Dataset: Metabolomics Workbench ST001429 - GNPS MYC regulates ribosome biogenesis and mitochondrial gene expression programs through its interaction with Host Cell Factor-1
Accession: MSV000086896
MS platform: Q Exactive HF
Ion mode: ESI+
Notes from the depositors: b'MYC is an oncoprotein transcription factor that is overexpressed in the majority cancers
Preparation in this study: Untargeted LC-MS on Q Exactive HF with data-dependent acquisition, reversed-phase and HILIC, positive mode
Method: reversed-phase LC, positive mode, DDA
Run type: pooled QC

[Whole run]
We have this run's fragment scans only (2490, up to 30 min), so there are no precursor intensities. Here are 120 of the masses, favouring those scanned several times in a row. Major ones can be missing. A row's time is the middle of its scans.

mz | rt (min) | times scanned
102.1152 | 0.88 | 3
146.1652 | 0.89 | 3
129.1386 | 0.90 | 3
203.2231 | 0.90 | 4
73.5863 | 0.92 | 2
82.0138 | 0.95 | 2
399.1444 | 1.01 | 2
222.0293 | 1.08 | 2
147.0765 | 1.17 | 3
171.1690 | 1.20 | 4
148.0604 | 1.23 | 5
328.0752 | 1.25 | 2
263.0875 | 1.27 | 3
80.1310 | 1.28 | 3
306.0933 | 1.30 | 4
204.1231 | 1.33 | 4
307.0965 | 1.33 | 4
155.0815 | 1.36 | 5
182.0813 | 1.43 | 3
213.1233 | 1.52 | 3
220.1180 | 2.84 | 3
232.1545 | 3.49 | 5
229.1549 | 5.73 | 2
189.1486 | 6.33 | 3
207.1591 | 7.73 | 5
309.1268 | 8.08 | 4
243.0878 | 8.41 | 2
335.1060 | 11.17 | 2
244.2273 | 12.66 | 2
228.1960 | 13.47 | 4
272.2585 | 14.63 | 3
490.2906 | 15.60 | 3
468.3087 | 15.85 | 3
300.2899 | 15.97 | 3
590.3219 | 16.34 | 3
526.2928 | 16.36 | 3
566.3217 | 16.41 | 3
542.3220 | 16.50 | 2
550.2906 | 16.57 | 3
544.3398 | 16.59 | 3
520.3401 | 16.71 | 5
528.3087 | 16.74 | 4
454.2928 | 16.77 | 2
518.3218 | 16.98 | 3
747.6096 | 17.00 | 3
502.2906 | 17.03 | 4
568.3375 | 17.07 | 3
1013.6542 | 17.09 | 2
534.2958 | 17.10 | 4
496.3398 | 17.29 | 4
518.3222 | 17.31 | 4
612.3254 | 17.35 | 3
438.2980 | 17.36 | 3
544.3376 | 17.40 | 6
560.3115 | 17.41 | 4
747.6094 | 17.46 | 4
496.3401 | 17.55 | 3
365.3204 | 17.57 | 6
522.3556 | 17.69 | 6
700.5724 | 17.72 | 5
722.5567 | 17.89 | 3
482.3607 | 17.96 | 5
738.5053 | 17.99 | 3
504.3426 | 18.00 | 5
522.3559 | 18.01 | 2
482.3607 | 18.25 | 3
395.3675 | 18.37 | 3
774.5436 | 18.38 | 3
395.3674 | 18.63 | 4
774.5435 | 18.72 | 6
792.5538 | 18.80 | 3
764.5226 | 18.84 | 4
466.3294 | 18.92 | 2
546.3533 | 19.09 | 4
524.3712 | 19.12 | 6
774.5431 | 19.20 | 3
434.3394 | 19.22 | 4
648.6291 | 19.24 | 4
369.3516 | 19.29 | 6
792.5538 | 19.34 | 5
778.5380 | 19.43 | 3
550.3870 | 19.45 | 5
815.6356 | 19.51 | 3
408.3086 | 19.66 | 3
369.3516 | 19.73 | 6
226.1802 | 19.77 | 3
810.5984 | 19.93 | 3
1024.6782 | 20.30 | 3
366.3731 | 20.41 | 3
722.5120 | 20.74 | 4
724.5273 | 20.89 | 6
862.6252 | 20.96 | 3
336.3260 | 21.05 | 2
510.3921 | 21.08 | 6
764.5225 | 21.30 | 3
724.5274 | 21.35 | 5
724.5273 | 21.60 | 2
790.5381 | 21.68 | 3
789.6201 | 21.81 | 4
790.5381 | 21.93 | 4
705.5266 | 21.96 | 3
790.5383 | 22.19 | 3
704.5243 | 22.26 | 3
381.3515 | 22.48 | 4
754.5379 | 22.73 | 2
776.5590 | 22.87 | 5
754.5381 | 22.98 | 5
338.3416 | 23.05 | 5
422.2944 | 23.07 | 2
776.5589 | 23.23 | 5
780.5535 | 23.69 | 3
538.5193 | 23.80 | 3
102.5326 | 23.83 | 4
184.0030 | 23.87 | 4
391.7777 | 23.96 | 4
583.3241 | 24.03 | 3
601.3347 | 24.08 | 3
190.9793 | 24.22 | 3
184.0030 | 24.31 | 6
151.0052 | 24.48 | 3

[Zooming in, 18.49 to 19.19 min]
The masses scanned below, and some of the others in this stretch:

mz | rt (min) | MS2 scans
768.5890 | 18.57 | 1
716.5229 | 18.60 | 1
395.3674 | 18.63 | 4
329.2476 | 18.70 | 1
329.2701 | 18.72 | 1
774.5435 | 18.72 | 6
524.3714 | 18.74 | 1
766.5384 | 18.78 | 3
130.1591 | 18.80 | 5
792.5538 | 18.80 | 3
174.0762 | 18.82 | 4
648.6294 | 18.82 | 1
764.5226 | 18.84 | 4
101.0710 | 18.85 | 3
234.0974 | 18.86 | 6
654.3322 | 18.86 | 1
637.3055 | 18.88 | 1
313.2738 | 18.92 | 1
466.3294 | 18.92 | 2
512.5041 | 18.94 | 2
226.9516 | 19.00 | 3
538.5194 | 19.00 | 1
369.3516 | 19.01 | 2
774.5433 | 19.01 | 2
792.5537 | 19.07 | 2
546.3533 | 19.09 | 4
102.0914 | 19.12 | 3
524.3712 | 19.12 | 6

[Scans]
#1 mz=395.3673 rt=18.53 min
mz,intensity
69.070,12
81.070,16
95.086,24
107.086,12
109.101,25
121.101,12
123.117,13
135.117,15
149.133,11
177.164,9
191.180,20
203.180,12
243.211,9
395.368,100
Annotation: Composition C29H47+; not identified further. Likely class: Steroids and steroid derivatives.
Fragment ions: 395.368 precursor | 243.211 C18H27+ | 203.180 C15H23+ | 191.180 C14H23+ | 177.164 C13H21+ | 149.133 C11H17+ | 135.117 C10H15+ | 123.117 C9H15+ | 121.101 C9H13+ | 109.101 C8H13+ | 107.086 C8H11+ | 95.086 C7H11+ | 81.070 C6H9+ | 69.070 C5H9+

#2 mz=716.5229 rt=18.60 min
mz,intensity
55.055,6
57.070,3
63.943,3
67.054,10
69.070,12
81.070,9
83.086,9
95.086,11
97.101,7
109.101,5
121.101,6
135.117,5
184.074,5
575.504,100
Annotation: Level 3: PE 34:2 | C39H74NO8P | [M+H]+. Sum composition; the individual chains are not resolved.
Fragment ions: 575.504 C37H67O4+ | 135.117 C10H15+ | 121.101 C9H13+ | 109.101 C8H13+ | 97.101 C7H13+ | 95.086 C7H11+ | 83.086 C6H11+ | 81.070 C6H9+ | 69.070 C5H9+ | 67.054 C5H7+ | 55.055 C4H7+

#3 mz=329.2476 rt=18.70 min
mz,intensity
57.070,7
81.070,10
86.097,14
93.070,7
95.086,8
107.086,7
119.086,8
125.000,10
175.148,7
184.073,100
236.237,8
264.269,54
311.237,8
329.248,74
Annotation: Fragments with one fitting formula: 119.086 C9H11+, 107.086 C8H11+, 95.086 C7H11+, 93.070 C7H9+, 86.097 C5H12N+, 81.070 C6H9+, 57.070 C4H9+. No confident formula. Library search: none.

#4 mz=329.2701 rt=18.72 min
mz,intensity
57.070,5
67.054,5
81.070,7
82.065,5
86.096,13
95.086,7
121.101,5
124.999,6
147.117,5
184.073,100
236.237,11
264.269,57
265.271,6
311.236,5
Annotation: Fragments with one fitting formula: 95.086 C7H11+, 86.096 C5H12N+, 82.065 C5H8N+, 81.070 C6H9+, 67.054 C5H7+, 57.070 C4H9+. No confident formula. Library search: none.

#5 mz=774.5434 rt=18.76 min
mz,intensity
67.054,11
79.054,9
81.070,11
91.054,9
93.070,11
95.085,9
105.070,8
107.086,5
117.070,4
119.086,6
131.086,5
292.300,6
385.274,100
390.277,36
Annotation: Composition C45H77NO7P+; not identified further. Likely class: Glycerophospholipids.
Fragment ions: 390.277 C20H41NO4P+ | 385.274 C25H37O3+ | 292.300 C20H38N+ | 131.086 C10H11+ | 119.086 C9H11+ | 117.070 C9H9+ | 107.086 C8H11+ | 105.070 C8H9+ | 95.085 C7H11+ | 93.070 C7H9+ | 91.054 C7H7+ | 81.070 C6H9+ | 79.054 C6H7+ | 67.054 C5H7+

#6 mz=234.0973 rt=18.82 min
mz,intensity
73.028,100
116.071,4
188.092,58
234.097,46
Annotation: Composition C9H16NO6+; not identified further. Likely class: Carboxylic acids and derivatives.
Fragment ions: 234.097 precursor | 188.092 C8H14NO4+ (loss of CH2O2) | 73.028 C3H5O2+
Possible structures for C9H15NO6 [M+H]+ (probability): 0.42 2-[bis(2-formyloxyethyl)amino]ethyl formate, O=COCCN(CCOC=O)CCOC=O | 0.05 3-[bis(2-formyloxyethyl)amino]propanoic acid, O=COCCN(CCOC=O)CCC(=O)O | 0.04 3-[bis(2-carboxyethyl)amino]propanoic acid, O=C(O)CCN(CCC(=O)O)CCC(=O)O | 0.49 not listed

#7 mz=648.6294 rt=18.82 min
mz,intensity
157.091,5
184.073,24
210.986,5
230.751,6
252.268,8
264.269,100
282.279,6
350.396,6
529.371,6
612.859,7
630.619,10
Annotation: Level 3: Cer 18:1;O2/24:1 | C42H81NO3 | [M+H]+. Double-bond positions are not determined.
Fragment ions: 630.619 C42H80NO2+ (loss of H2O) | 282.279 C18H36NO+ | 264.269 C18H34N+

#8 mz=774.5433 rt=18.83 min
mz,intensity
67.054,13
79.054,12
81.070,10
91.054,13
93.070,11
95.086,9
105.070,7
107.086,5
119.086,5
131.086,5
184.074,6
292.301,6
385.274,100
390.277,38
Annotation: Composition C45H77NO7P+; not identified further. Likely class: Glycerophospholipids.
Fragment ions: 390.277 C20H41NO4P+ | 385.274 C25H37O3+ | 292.301 C20H38N+ | 184.074 C5H15NO4P+ | 131.086 C10H11+ | 119.086 C9H11+ | 107.086 C8H11+ | 105.070 C8H9+ | 95.086 C7H11+ | 93.070 C7H9+ | 91.054 C7H7+ | 81.070 C6H9+ | 79.054 C6H7+ | 67.054 C5H7+

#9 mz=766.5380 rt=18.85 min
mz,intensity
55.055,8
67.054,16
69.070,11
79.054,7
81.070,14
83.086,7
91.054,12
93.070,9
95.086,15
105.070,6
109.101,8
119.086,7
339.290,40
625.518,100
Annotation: Lipid: PE 38:5 (C43H76NO8P, [M+H]+).
Fragment ions: 339.290 C21H39O3+ | 119.086 C9H11+ | 109.101 C8H13+ | 105.070 C8H9+ | 95.086 C7H11+ | 93.070 C7H9+ | 91.054 C7H7+ | 83.086 C6H11+ | 81.070 C6H9+ | 79.054 C6H7+ | 69.070 C5H9+ | 67.054 C5H7+ | 55.055 C4H7+

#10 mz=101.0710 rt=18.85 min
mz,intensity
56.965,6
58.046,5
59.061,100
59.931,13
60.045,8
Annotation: C4H9N2O+; most likely C4H8N2O as [M+H]+. No structure assigned.
Fragment ions: 60.045 C2H6NO+ (loss of C2H3N) | 59.061 C2H7N2+ (loss of C2H2O)

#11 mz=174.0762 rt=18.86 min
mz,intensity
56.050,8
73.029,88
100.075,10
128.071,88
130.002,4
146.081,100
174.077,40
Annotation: Composition C7H12NO4+; not identified further.
Fragment ions: 174.077 precursor | 146.081 C6H12NO3+ (loss of CO) | 128.071 C6H10NO2+ (loss of CH2O2) | 100.075 C5H10NO+ (loss of C2H2O3) | 73.029 C3H5O2+ | 56.050 C3H6N+

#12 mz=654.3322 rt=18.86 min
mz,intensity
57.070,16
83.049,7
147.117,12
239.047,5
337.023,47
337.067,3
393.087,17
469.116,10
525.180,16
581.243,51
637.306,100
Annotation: [M+NH4]+ of C33H50O8P2; best candidate, uncertain: CC(C)(C)c1ccc(OP2(=O)OCC3(CO2)COP(=O)(Oc2ccc(C(C)(C)C)cc2C(C)(C)C)OC3)c(C(C)(C)C)c1.
Fragment ions: 637.306 C33H51O8P2+ (loss of NH3) | 581.243 C29H43O8P2+ (loss of C4H11N) | 525.180 C25H35O8P2+ | 393.087 C15H23O8P2+ | 337.023 C11H15O8P2+ | 239.047 C11H12O4P+ | 147.117 C11H15+ | 83.049 C5H7O+ | 57.070 C4H9+
Possible structures for C33H50O8P2 [M+NH4]+ (probability): 0.65 CC(C)(C)c1ccc(OP2(=O)OCC3(CO2)COP(=O)(Oc2ccc(C(C)(C)C)cc2C(C)(C)C)OC3)c(C(C)(C)C)c1 | 0.35 not listed

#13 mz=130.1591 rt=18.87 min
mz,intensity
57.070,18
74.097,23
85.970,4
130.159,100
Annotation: Composition C8H20N+; not identified further. Likely class: Organonitrogen compounds.
Fragment ions: 130.159 precursor | 74.097 C4H12N+ (loss of C4H8) | 57.070 C4H9+ (loss of C4H11N)

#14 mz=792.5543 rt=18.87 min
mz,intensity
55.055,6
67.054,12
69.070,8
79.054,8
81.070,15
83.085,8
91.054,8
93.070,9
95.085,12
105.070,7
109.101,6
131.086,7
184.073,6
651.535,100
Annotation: Composition C45H79NO8P+; not identified further.
Fragment ions: 651.535 C43H71O4+ | 184.073 C5H15NO4P+ | 131.086 C10H11+ | 109.101 C8H13+ | 105.070 C8H9+ | 95.085 C7H11+ | 93.070 C7H9+ | 91.054 C7H7+ | 83.085 C6H11+ | 81.070 C6H9+ | 79.054 C6H7+ | 69.070 C5H9+ | 67.054 C5H7+ | 55.055 C4H7+

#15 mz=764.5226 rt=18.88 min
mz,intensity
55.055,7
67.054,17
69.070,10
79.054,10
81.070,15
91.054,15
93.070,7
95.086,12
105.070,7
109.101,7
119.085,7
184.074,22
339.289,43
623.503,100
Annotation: Composition C43H75NO8P+; not identified further. Likely class: Glycerophospholipids.
Fragment ions: 623.503 C41H67O4+ | 339.289 C21H39O3+ | 184.074 C5H15NO4P+ | 119.085 C9H11+ | 109.101 C8H13+ | 105.070 C8H9+ | 95.086 C7H11+ | 93.070 C7H9+ | 91.054 C7H7+ | 81.070 C6H9+ | 79.054 C6H7+ | 69.070 C5H9+ | 67.054 C5H7+ | 55.055 C4H7+

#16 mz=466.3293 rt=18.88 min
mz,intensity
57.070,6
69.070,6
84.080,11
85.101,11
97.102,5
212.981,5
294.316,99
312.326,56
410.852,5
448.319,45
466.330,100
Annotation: C23H49NO6P+; most likely C23H48NO6P as [M+H]+. No structure assigned. Likely class: Glycerophospholipids.
Fragment ions: 466.330 precursor | 448.319 C23H47NO5P+ (loss of H2O) | 312.326 C20H42NO+ | 294.316 C20H40N+ | 85.101 C6H13+ | 84.080 C5H10N+ | 69.070 C5H9+ | 57.070 C4H9+

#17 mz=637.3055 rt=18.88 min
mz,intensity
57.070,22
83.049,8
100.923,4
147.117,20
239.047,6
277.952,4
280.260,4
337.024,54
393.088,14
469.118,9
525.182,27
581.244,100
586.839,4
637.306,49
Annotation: Elutes with scan 12, and together they fit one molecule, C33H50O8P2, as [M+NH4]+ there and [M+H]+ here. [M+H]+ of C33H50O8P2; best candidate, uncertain: CC(C)(C)c1ccc(OP2(=O)OCC3(CO2)COP(=O)(Oc2ccc(C(C)(C)C)cc2C(C)(C)C)OC3)c(C(C)(C)C)c1. Likely class: Organic phosphoric acids and derivatives.
Fragment ions: 637.306 precursor | 581.244 C29H43O8P2+ (loss of C4H8) | 469.118 C21H27O8P2+ | 337.024 C11H15O8P2+ | 239.047 C11H12O4P+ | 147.117 C11H15+ | 83.049 C5H7O+ | 57.070 C4H9+
Possible structures for C33H50O8P2 [M+H]+ (probability): 0.65 CC(C)(C)c1ccc(OP2(=O)OCC3(CO2)COP(=O)(Oc2ccc(C(C)(C)C)cc2C(C)(C)C)OC3)c(C(C)(C)C)c1 | 0.35 not listed

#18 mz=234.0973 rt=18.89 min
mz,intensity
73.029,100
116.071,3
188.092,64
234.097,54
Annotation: Composition C9H16NO6+; not identified further.
Fragment ions: 234.097 precursor | 188.092 C8H14NO4+ (loss of CH2O2) | 73.029 C3H5O2+
Possible structures for C9H15NO6 [M+H]+ (probability): 0.42 2-[bis(2-formyloxyethyl)amino]ethyl formate, O=COCCN(CCOC=O)CCOC=O | 0.05 3-[bis(2-formyloxyethyl)amino]propanoic acid, O=COCCN(CCOC=O)CCC(=O)O | 0.04 3-[bis(2-carboxyethyl)amino]propanoic acid, O=C(O)CCN(CCC(=O)O)CCC(=O)O | 0.49 not listed

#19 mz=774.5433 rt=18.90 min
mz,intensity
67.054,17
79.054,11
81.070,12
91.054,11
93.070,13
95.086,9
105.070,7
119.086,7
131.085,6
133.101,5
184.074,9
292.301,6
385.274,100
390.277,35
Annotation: Composition C45H77NO7P+; not identified further. Likely class: Glycerophospholipids.
Fragment ions: 390.277 C20H41NO4P+ | 385.274 C25H37O3+ | 292.301 C20H38N+ | 184.074 C5H15NO4P+ | 133.101 C10H13+ | 131.085 C10H11+ | 119.086 C9H11+ | 105.070 C8H9+ | 95.086 C7H11+ | 93.070 C7H9+ | 91.054 C7H7+ | 81.070 C6H9+ | 79.054 C6H7+ | 67.054 C5H7+

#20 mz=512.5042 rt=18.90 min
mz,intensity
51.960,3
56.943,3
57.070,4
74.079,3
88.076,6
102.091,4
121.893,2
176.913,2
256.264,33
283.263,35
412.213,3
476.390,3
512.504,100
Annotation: Composition C32H66NO3+; not identified further.
Fragment ions: 512.504 precursor | 283.263 C18H35O2+ | 256.264 C16H34NO+ | 102.091 C5H12NO+ | 88.076 C4H10NO+ | 57.070 C4H9+

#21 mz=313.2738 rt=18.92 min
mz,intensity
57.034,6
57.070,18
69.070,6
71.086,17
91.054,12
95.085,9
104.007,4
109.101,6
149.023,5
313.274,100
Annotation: Composition C19H37O3+; not identified further. Likely class: Glycerolipids.
Fragment ions: 313.274 precursor | 109.101 C8H13+ | 95.085 C7H11+ | 91.054 C7H7+ | 71.086 C5H11+ | 69.070 C5H9+ | 57.070 C4H9+ | 57.034 C3H5O+

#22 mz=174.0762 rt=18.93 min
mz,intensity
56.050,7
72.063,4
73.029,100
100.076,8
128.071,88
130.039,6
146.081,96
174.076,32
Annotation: Composition C7H12NO4+; not identified further.
Fragment ions: 174.076 precursor | 146.081 C6H12NO3+ (loss of CO) | 128.071 C6H10NO2+ (loss of CH2O2) | 100.076 C5H10NO+ (loss of C2H2O3) | 73.029 C3H5O2+ | 56.050 C3H6N+

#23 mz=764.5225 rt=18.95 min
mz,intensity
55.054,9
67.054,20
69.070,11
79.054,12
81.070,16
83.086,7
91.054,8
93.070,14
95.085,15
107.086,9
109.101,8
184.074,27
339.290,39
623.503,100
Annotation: Composition C43H75NO8P+; not identified further. Likely class: Glycerophospholipids.
Fragment ions: 623.503 C41H67O4+ | 339.290 C21H39O3+ | 184.074 C5H15NO4P+ | 109.101 C8H13+ | 107.086 C8H11+ | 95.085 C7H11+ | 93.070 C7H9+ | 91.054 C7H7+ | 83.086 C6H11+ | 81.070 C6H9+ | 79.054 C6H7+ | 69.070 C5H9+ | 67.054 C5H7+ | 55.054 C4H7+

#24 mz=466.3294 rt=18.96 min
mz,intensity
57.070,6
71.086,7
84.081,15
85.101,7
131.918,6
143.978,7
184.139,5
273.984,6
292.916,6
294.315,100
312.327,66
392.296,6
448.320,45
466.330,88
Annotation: C23H49NO6P+; most likely C23H48NO6P as [M+H]+. No structure assigned. Likely class: Glycerophospholipids.
Fragment ions: 466.330 precursor | 448.320 C23H47NO5P+ (loss of H2O) | 294.315 C20H40N+ | 85.101 C6H13+ | 84.081 C5H10N+ | 71.086 C5H11+ | 57.070 C4H9+

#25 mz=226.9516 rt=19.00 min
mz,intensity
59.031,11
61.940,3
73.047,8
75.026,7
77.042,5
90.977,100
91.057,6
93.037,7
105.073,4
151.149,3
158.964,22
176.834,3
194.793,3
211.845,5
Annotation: Likely salt cluster ion.

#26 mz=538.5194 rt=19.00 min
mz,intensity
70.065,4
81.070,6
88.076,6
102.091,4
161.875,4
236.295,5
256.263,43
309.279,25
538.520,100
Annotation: Ion formula probably C34H68NO3+.
Fragment ions: 538.520 precursor | 309.279 C20H37O2+ | 256.263 C16H34NO+ | 102.091 C5H12NO+ | 88.076 C4H10NO+ | 81.070 C6H9+ | 70.065 C4H8N+

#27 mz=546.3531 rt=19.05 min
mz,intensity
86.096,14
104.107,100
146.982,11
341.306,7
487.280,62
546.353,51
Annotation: C26H54NO7P, seen as [M+Na]+: LPC 18:0. Branching and the place of the chain on the backbone are not determined.
Fragment ions: 546.353 precursor | 487.280 C23H45NaO7P+ (loss of C3H9N) | 341.306 C21H41O3+ | 146.982 C2H5NaO4P+ | 104.107 C5H14NO+ | 86.096 C5H12N+

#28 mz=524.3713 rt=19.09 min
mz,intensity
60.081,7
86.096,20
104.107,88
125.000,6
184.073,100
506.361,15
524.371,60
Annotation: Appears at about the same time as scan 27, and the two masses fit one molecule, C26H54NO7P, as [M+Na]+ there and [M+H]+ here. [M+H]+ of LPC 18:0, C26H54NO7P (rule-based lipid annotation).
Fragment ions: 524.371 precursor | 506.361 C26H53NO6P+ (loss of H2O) | 184.073 C5H15NO4P+ | 125.000 C2H6O4P+ | 104.107 C5H14NO+ | 86.096 C5H12N+ | 60.081 C3H10N+

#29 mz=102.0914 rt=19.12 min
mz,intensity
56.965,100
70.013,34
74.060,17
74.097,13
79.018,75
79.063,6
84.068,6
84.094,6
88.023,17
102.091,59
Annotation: Composition C5H12NO+; not identified further. May be an in-source fragment. Much of the strong signal is not assigned to this ion.

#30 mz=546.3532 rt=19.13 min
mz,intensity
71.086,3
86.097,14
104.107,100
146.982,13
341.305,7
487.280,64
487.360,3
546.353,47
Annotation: C26H54NO7P, seen as [M+Na]+: LPC 18:0. Compound class: lysophosphatidylcholine.
Fragment ions: 546.353 precursor | 487.280 C23H45NaO7P+ (loss of C3H9N) | 341.305 C21H41O3+ | 146.982 C2H5NaO4P+ | 104.107 C5H14NO+ | 86.097 C5H12N+

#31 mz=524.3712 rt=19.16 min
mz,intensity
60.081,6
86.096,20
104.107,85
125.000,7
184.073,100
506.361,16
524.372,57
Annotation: Comes out with scan 27, and together they fit one molecule, C26H54NO7P, as [M+Na]+ there and [M+H]+ here. Fragments are those of a lysophosphatidylcholine. Mass fits LPC 18:0, C26H54NO7P, as [M+H]+.
Fragment ions: 524.372 precursor | 506.361 C26H53NO6P+ (loss of H2O) | 184.073 C5H15NO4P+ | 125.000 C2H6O4P+ | 104.107 C5H14NO+ | 86.096 C5H12N+ | 60.081 C3H10N+

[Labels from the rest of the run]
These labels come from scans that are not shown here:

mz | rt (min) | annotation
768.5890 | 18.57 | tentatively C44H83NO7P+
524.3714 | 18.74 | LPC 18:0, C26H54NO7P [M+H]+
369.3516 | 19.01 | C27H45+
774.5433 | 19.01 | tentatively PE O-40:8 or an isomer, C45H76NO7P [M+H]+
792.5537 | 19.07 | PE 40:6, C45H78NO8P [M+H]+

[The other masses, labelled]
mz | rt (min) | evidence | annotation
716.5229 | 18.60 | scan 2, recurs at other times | PE 34:2, C39H74NO8P [M+H]+ (perhaps background, or a peak's tail)
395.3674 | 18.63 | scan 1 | C29H47+
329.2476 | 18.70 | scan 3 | not assigned
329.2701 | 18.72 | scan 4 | not assigned
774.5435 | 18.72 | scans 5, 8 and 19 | C45H77NO7P+
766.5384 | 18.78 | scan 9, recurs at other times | PE 38:5, C43H76NO8P [M+H]+ (perhaps background, or a peak's tail)
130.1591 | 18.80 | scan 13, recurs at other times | C8H20N+ (perhaps background, or a peak's tail)
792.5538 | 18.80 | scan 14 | C45H79NO8P+
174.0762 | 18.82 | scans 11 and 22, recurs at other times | C7H12NO4+ (perhaps background, or a peak's tail)
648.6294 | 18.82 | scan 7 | Cer 18:1;O2/24:1, C42H81NO3 [M+H]+
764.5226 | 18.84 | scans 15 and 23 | C43H75NO8P+
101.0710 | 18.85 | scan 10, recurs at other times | probably C4H8N2O [M+H]+ (perhaps background, or a peak's tail)
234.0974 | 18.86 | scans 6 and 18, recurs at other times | C9H16NO6+ (perhaps background, or a peak's tail)
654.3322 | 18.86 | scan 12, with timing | probably [M+NH4]+ of the molecule that gives 637.3055 (C33H50O8P2), usually a lab contaminant
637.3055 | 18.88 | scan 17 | tentatively CC(C)(C)c1ccc(OP2(=O)OCC3(CO2)COP(=O)(Oc2ccc(C(C)(C)C)cc2C(C)(C)C)OC3)c(C(C)(C)C)c1, C33H50O8P2 [M+H]+, usually a lab contaminant
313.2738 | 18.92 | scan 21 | C19H37O3+
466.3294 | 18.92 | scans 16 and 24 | probably C23H48NO6P [M+H]+
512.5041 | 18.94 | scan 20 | C32H66NO3+
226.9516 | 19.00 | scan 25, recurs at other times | probably a salt cluster ion (perhaps background, or a peak's tail)
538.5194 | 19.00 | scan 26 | tentatively C34H68NO3+
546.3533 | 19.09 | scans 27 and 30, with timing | probably [M+Na]+ of the molecule that gives 524.3712 (LPC 18:0)
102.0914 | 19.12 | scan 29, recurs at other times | probably C5H12NO+ (the spectrum may be mixed) (perhaps background, or a peak's tail)
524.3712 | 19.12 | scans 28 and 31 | LPC 18:0, C26H54NO7P [M+H]+

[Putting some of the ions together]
- At 18.88 min, 2 masses probably come from one molecule, tentatively CC(C)(C)c1ccc(OP2(=O)OCC3(CO2)COP(=O)(Oc2ccc(C(C)(C)C)cc2C(C)(C)C)OC3)c(C(C)(C)C)c1 (C33H50O8P2), usually a lab contaminant: 637.3055 [M+H]+ and 654.3322 [M+NH4]+.
- At 19.12 min, 2 masses probably come from one molecule, LPC 18:0 (C26H54NO7P): 524.3712 [M+H]+ and 546.3533 [M+Na]+.